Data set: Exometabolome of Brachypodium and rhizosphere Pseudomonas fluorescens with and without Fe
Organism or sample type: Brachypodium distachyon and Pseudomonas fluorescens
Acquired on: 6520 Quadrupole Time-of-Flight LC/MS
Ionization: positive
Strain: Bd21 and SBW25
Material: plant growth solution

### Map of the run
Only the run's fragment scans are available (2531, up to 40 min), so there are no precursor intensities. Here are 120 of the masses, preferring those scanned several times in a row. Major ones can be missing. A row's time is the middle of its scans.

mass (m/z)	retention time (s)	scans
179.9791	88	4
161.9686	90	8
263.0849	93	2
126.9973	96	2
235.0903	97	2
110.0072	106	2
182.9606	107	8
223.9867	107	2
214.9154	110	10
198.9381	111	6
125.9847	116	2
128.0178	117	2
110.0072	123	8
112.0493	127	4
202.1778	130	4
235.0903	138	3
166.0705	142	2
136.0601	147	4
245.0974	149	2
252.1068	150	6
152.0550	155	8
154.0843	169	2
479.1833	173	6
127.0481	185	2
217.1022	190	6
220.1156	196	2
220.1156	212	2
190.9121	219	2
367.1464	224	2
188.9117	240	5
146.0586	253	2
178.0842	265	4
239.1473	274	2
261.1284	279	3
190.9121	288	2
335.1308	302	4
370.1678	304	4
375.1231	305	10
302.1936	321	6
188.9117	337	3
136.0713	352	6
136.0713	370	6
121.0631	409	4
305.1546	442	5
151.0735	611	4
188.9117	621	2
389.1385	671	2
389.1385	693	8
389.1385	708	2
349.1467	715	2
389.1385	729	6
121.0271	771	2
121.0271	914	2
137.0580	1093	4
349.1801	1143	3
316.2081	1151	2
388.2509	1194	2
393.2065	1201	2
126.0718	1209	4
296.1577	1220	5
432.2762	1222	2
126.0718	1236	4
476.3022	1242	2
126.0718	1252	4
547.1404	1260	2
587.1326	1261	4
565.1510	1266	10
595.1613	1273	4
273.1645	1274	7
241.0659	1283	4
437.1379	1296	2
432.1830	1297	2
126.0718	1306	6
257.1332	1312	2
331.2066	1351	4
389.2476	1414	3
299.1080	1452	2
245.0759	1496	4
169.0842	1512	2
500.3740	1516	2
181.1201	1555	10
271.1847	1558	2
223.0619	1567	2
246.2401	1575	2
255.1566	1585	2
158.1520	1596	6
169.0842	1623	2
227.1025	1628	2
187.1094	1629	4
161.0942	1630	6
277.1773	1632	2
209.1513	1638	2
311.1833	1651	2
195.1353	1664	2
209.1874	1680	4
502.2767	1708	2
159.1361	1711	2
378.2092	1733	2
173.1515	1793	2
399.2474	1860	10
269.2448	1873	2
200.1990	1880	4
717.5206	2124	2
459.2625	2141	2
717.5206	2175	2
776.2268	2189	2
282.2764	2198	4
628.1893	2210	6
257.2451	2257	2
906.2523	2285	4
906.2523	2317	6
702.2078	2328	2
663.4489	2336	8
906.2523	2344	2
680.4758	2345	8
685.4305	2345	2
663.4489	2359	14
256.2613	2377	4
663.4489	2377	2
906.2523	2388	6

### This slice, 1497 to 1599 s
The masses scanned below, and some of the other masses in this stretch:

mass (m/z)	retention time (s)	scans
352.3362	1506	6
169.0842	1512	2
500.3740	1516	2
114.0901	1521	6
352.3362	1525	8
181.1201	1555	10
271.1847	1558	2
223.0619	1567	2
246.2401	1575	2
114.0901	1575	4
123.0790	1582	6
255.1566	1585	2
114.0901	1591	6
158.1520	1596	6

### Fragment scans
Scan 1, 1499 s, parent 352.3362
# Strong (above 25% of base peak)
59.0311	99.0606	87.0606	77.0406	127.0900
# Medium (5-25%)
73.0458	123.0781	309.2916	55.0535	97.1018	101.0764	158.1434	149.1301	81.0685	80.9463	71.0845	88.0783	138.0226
Low-mass fragments fit 81.0685 C6H9+, 71.0845 C5H11+, 55.0535 C4H7+.

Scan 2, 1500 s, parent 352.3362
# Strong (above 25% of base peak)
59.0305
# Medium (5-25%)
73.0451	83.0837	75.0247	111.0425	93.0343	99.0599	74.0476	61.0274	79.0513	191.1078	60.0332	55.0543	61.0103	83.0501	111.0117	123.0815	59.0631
Low-mass fragments fit 61.0274 C2H5O2+, 55.0543 C4H7+.

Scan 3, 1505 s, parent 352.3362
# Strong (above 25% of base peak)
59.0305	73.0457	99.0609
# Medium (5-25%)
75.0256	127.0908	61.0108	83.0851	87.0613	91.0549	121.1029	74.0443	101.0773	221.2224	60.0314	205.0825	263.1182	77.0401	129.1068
Low-mass fragments fit 83.0851 C6H11+.

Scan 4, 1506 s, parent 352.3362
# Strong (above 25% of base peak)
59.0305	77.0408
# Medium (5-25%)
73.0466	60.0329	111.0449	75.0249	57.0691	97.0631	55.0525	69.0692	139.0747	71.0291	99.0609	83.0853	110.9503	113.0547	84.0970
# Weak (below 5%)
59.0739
Low-mass fragments fit 83.0853 C6H11+, 69.0692 C5H9+, 57.0691 C4H9+.

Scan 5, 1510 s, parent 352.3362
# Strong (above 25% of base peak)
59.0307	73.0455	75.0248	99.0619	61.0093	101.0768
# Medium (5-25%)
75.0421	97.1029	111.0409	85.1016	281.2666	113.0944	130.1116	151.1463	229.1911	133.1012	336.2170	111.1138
Low-mass fragments fit 151.1463 C11H19+.

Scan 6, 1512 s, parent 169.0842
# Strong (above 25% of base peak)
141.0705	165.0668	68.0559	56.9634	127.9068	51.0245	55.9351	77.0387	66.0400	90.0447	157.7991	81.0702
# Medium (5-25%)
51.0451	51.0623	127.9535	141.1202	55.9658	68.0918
The ion is C9H13O3+. A better scan would help confirm this. Some main peaks are unassigned, so the spectrum may be mixed.

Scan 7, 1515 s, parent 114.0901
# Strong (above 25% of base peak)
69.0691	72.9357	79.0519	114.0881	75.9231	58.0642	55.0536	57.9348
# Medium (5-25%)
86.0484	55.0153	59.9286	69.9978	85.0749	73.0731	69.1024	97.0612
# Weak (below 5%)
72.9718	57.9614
Likely formula C6H11NO ([M+H]+, ion C6H12NO+).

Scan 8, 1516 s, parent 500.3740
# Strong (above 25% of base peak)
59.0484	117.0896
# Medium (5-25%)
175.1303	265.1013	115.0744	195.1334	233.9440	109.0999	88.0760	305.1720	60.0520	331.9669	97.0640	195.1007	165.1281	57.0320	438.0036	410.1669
Likely PPG (8), CC(O)COC(C)COC(C)COC(C)COC(C)COC(C)COC(C)COC(C)CO (C24H50O9, [M+NH4]+). Estimated probability 0.83. Likely class: Organooxygen compounds.
Possible structures for C24H50O9 [M+NH4]+ (probability): PPG (8), CC(O)COC(C)COC(C)COC(C)COC(C)COC(C)COC(C)COC(C)CO: 0.83 | other: 0.17
Peaks: 195.1007 = C11H15O3+ | 175.1303 = C9H19O3+ | 117.0896 = C6H13O2+ | 115.0744 = C6H11O2+ | 109.0999 = C8H13+ | 97.0640 = C6H9O+ | 59.0484 = C3H7O+ | 57.0320 = C3H5O+

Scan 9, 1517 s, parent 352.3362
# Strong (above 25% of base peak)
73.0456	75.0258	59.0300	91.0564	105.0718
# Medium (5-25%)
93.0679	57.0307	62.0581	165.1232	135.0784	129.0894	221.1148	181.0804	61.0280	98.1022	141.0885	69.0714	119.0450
Low-mass fragments fit 61.0280 C2H5O2+.

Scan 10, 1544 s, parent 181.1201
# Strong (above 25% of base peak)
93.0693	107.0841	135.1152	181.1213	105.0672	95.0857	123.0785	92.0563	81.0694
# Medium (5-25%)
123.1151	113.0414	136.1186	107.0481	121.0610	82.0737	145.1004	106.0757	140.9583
The ion is C11H17O2+. Estimated probability 0.99.
Possible structures for C11H16O2 [M+H]+ (probability): Dihydroactinidiolide, CC1(C)CCCC2(C)OC(=O)C=C12: 0.24 | 2,6-dimethyl-3-oxatricyclo[5.2.1.02,6]decan-4-one, CC12CC(=O)OC1(C)C1CCC2C1: 0.05 | 10-methyl-2-oxatricyclo[6.3.0.01,5]undecan-3-one, CC1CC2CCC3CC(=O)OC32C1: 0.05 | 1,2,2-trimethyl-4-oxatricyclo[4.2.1.03,7]nonan-5-one, CC12CC3C(=O)OC(C3C1)C2(C)C: 0.04 | 10,10-dimethyl-4-oxatricyclo[5.2.1.01,5]decan-3-one, CC1(C)C2CCC13CC(=O)OC3C2: 0.04 | other: 0.58
Peaks: 181.1213 = C11H17O2+ precursor | 145.1004 = C11H13+ (2 H2O lost) | 135.1152 = C10H15+ (CH2O2 lost) | 123.1151 = C9H15+ (C2H2O2 lost) | 123.0785 = C8H11O+ (C3H6O lost) | 107.0841 = C8H11+ (C3H6O2 lost) | 107.0481 = C7H7O+ (C4H10O lost) | 95.0857 = C7H11+ (C4H6O2 lost) | 93.0693 = C7H9+ (C4H8O2 lost) | 81.0694 = C6H9+

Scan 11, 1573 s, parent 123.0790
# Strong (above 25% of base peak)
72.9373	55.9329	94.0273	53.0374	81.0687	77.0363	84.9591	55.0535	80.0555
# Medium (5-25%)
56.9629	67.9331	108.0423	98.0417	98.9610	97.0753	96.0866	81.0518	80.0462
Ion formula probably C8H11O+. Some main peaks are unassigned, so the spectrum may be mixed.

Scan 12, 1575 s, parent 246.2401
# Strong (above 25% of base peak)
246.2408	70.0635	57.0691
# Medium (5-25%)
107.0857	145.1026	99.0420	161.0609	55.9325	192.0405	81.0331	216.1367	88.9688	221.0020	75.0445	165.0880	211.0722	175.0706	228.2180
Ion formula probably C14H32NO2+. A better scan would help confirm this.

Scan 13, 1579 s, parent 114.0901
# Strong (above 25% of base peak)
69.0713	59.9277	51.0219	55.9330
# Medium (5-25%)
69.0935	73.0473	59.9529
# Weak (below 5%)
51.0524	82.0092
Ion formula probably C6H12NO+. Some main peaks are unassigned, so the spectrum may be mixed.

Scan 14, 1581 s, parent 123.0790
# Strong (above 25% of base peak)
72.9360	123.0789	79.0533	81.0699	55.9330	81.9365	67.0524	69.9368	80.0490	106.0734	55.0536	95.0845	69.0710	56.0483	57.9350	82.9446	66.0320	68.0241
Ion formula probably C8H11O+. Some main peaks are unassigned, so the spectrum may be mixed.

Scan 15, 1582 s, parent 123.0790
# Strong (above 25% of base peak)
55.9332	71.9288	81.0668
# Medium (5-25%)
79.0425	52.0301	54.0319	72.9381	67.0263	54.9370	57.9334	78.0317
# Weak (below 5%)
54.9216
Ion formula probably C8H11O+. A better scan would help confirm this. Some main peaks are unassigned, so the spectrum may be mixed.

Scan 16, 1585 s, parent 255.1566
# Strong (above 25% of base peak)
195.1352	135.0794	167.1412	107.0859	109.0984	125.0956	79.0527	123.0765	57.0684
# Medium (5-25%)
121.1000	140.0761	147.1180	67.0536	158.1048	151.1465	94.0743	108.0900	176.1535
The ion is C14H23O4+. Estimated probability 0.95.
Peaks: 195.1352 = C12H19O2+ (C2H4O2 lost) | 176.1535 = C13H20+• | 167.1412 = C11H19O+ (C3H4O3 lost) | 151.1465 = C11H19+ | 135.0794 = C9H11O+ | 125.0956 = C8H13O+ | 121.1000 = C9H13+ | 79.0527 = C6H7+ | 67.0536 = C5H7+ | 57.0684 = C4H9+

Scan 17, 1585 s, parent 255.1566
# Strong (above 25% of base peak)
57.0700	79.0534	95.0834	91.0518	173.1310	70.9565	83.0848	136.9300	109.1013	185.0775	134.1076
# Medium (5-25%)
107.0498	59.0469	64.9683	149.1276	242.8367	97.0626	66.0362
Likely formula C14H22O4 ([M+H]+, ion C14H23O4+). A better scan would help confirm this. Estimated probability 0.85.
Peaks: 173.1310 = C13H17+ | 134.1076 = C10H14+• | 109.1013 = C8H13+ | 83.0848 = C6H11+ | 79.0534 = C6H7+ | 57.0700 = C4H9+

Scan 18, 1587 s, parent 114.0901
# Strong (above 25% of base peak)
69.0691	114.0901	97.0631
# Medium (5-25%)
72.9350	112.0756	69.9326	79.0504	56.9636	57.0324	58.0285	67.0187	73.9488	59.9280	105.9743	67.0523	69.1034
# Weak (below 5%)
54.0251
Likely formula C6H11NO ([M+H]+, ion C6H12NO+). Estimated probability 0.90.
Possible structures for C6H11NO [M+H]+ (probability): Caprolactam, OC1=NCCCCC1: 0.17 | 2-amino-3-methylcyclopentan-1-one, CC1CCC(=O)C1N: 0.05 | 3-methylpent-3-enamide, CC=C(C)CC(N)=O: 0.04 | other: 0.74
Peaks: 114.0901 = C6H12NO+ precursor | 97.0631 = C6H9O+ (NH3 lost) | 69.0691 = C5H9+ (CH3NO lost) | 58.0285 = C2H4NO+ (C4H8 lost) | 57.0324 = C3H5O+ (C3H7N lost)

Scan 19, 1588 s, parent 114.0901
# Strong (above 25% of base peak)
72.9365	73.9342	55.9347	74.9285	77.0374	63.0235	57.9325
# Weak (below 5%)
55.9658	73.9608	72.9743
The ion is C6H12NO+. A better scan would help confirm this. Some main peaks are unassigned, so the spectrum may be mixed.

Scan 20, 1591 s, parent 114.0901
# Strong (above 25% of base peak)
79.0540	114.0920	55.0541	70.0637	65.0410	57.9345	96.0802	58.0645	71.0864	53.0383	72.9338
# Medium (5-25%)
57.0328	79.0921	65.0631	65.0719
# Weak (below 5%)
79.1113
Neutral losses: H2O to 96.0802, H2O + NH3 to 79.0540. Formula candidates: C6H12NO+ 0.91. Assuming C6H12NO+: fragment formulas: 96.0802 C6H10N+, 79.0540 C6H7+, 70.0637 C4H8N+, 58.0645 C3H8N+, 57.0328 C3H5O+, 55.0541 C4H7+, 53.0383 C4H5+.

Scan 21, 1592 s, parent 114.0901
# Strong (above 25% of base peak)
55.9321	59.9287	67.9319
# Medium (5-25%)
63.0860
Ion formula probably C6H12NO+. A better scan would help confirm this. Some main peaks are unassigned, so the spectrum may be mixed.

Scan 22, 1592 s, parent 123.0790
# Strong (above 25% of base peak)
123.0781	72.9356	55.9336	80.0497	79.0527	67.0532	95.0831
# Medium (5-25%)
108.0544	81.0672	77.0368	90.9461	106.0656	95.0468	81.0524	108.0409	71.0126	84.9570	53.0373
Ion formula probably C8H11O+. A better scan would help confirm this. Some main peaks are unassigned, so the spectrum may be mixed.

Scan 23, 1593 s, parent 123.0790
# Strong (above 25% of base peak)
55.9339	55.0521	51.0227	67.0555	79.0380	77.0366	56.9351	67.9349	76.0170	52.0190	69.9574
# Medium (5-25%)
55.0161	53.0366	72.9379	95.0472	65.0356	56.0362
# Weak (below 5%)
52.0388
Ion formula probably C8H11O+. A better scan would help confirm this. Some main peaks are unassigned, so the spectrum may be mixed.

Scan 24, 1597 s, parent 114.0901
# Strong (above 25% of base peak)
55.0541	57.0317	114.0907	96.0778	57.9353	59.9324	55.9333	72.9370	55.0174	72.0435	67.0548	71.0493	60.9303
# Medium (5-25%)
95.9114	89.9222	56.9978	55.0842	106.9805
Likely formula C6H11NO ([M+H]+, ion C6H12NO+).

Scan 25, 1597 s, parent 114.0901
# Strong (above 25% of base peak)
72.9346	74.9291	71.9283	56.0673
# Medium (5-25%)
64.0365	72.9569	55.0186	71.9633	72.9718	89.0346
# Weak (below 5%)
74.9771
Ion formula probably C6H12NO+. A better scan would help confirm this. Some main peaks are unassigned, so the spectrum may be mixed.

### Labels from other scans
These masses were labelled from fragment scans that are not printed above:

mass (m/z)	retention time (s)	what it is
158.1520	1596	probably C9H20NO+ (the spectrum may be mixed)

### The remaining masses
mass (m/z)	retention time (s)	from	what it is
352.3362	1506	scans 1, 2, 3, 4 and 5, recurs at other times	not assigned (perhaps background, or a peak's tail)
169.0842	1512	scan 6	probably C9H13O3+ (the spectrum may be mixed)
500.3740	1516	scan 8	likely PPG (8), C24H50O9 [M+NH4]+, usually a lab contaminant
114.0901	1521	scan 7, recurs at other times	probably C6H11NO [M+H]+ (perhaps background, or a peak's tail)
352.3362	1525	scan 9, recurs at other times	not assigned (perhaps background, or a peak's tail)
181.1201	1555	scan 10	C11H17O2+
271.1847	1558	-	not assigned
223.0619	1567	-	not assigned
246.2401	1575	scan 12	tentatively C14H32NO2+
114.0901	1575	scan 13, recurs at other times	tentatively C6H12NO+ (the spectrum may be mixed) (perhaps background, or a peak's tail)
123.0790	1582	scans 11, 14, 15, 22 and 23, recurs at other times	tentatively C8H11O+ (the spectrum may be mixed) (perhaps background, or a peak's tail)
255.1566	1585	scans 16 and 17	probably C14H22O4 [M+H]+
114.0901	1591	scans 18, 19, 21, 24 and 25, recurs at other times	probably C6H11NO [M+H]+ (perhaps background, or a peak's tail)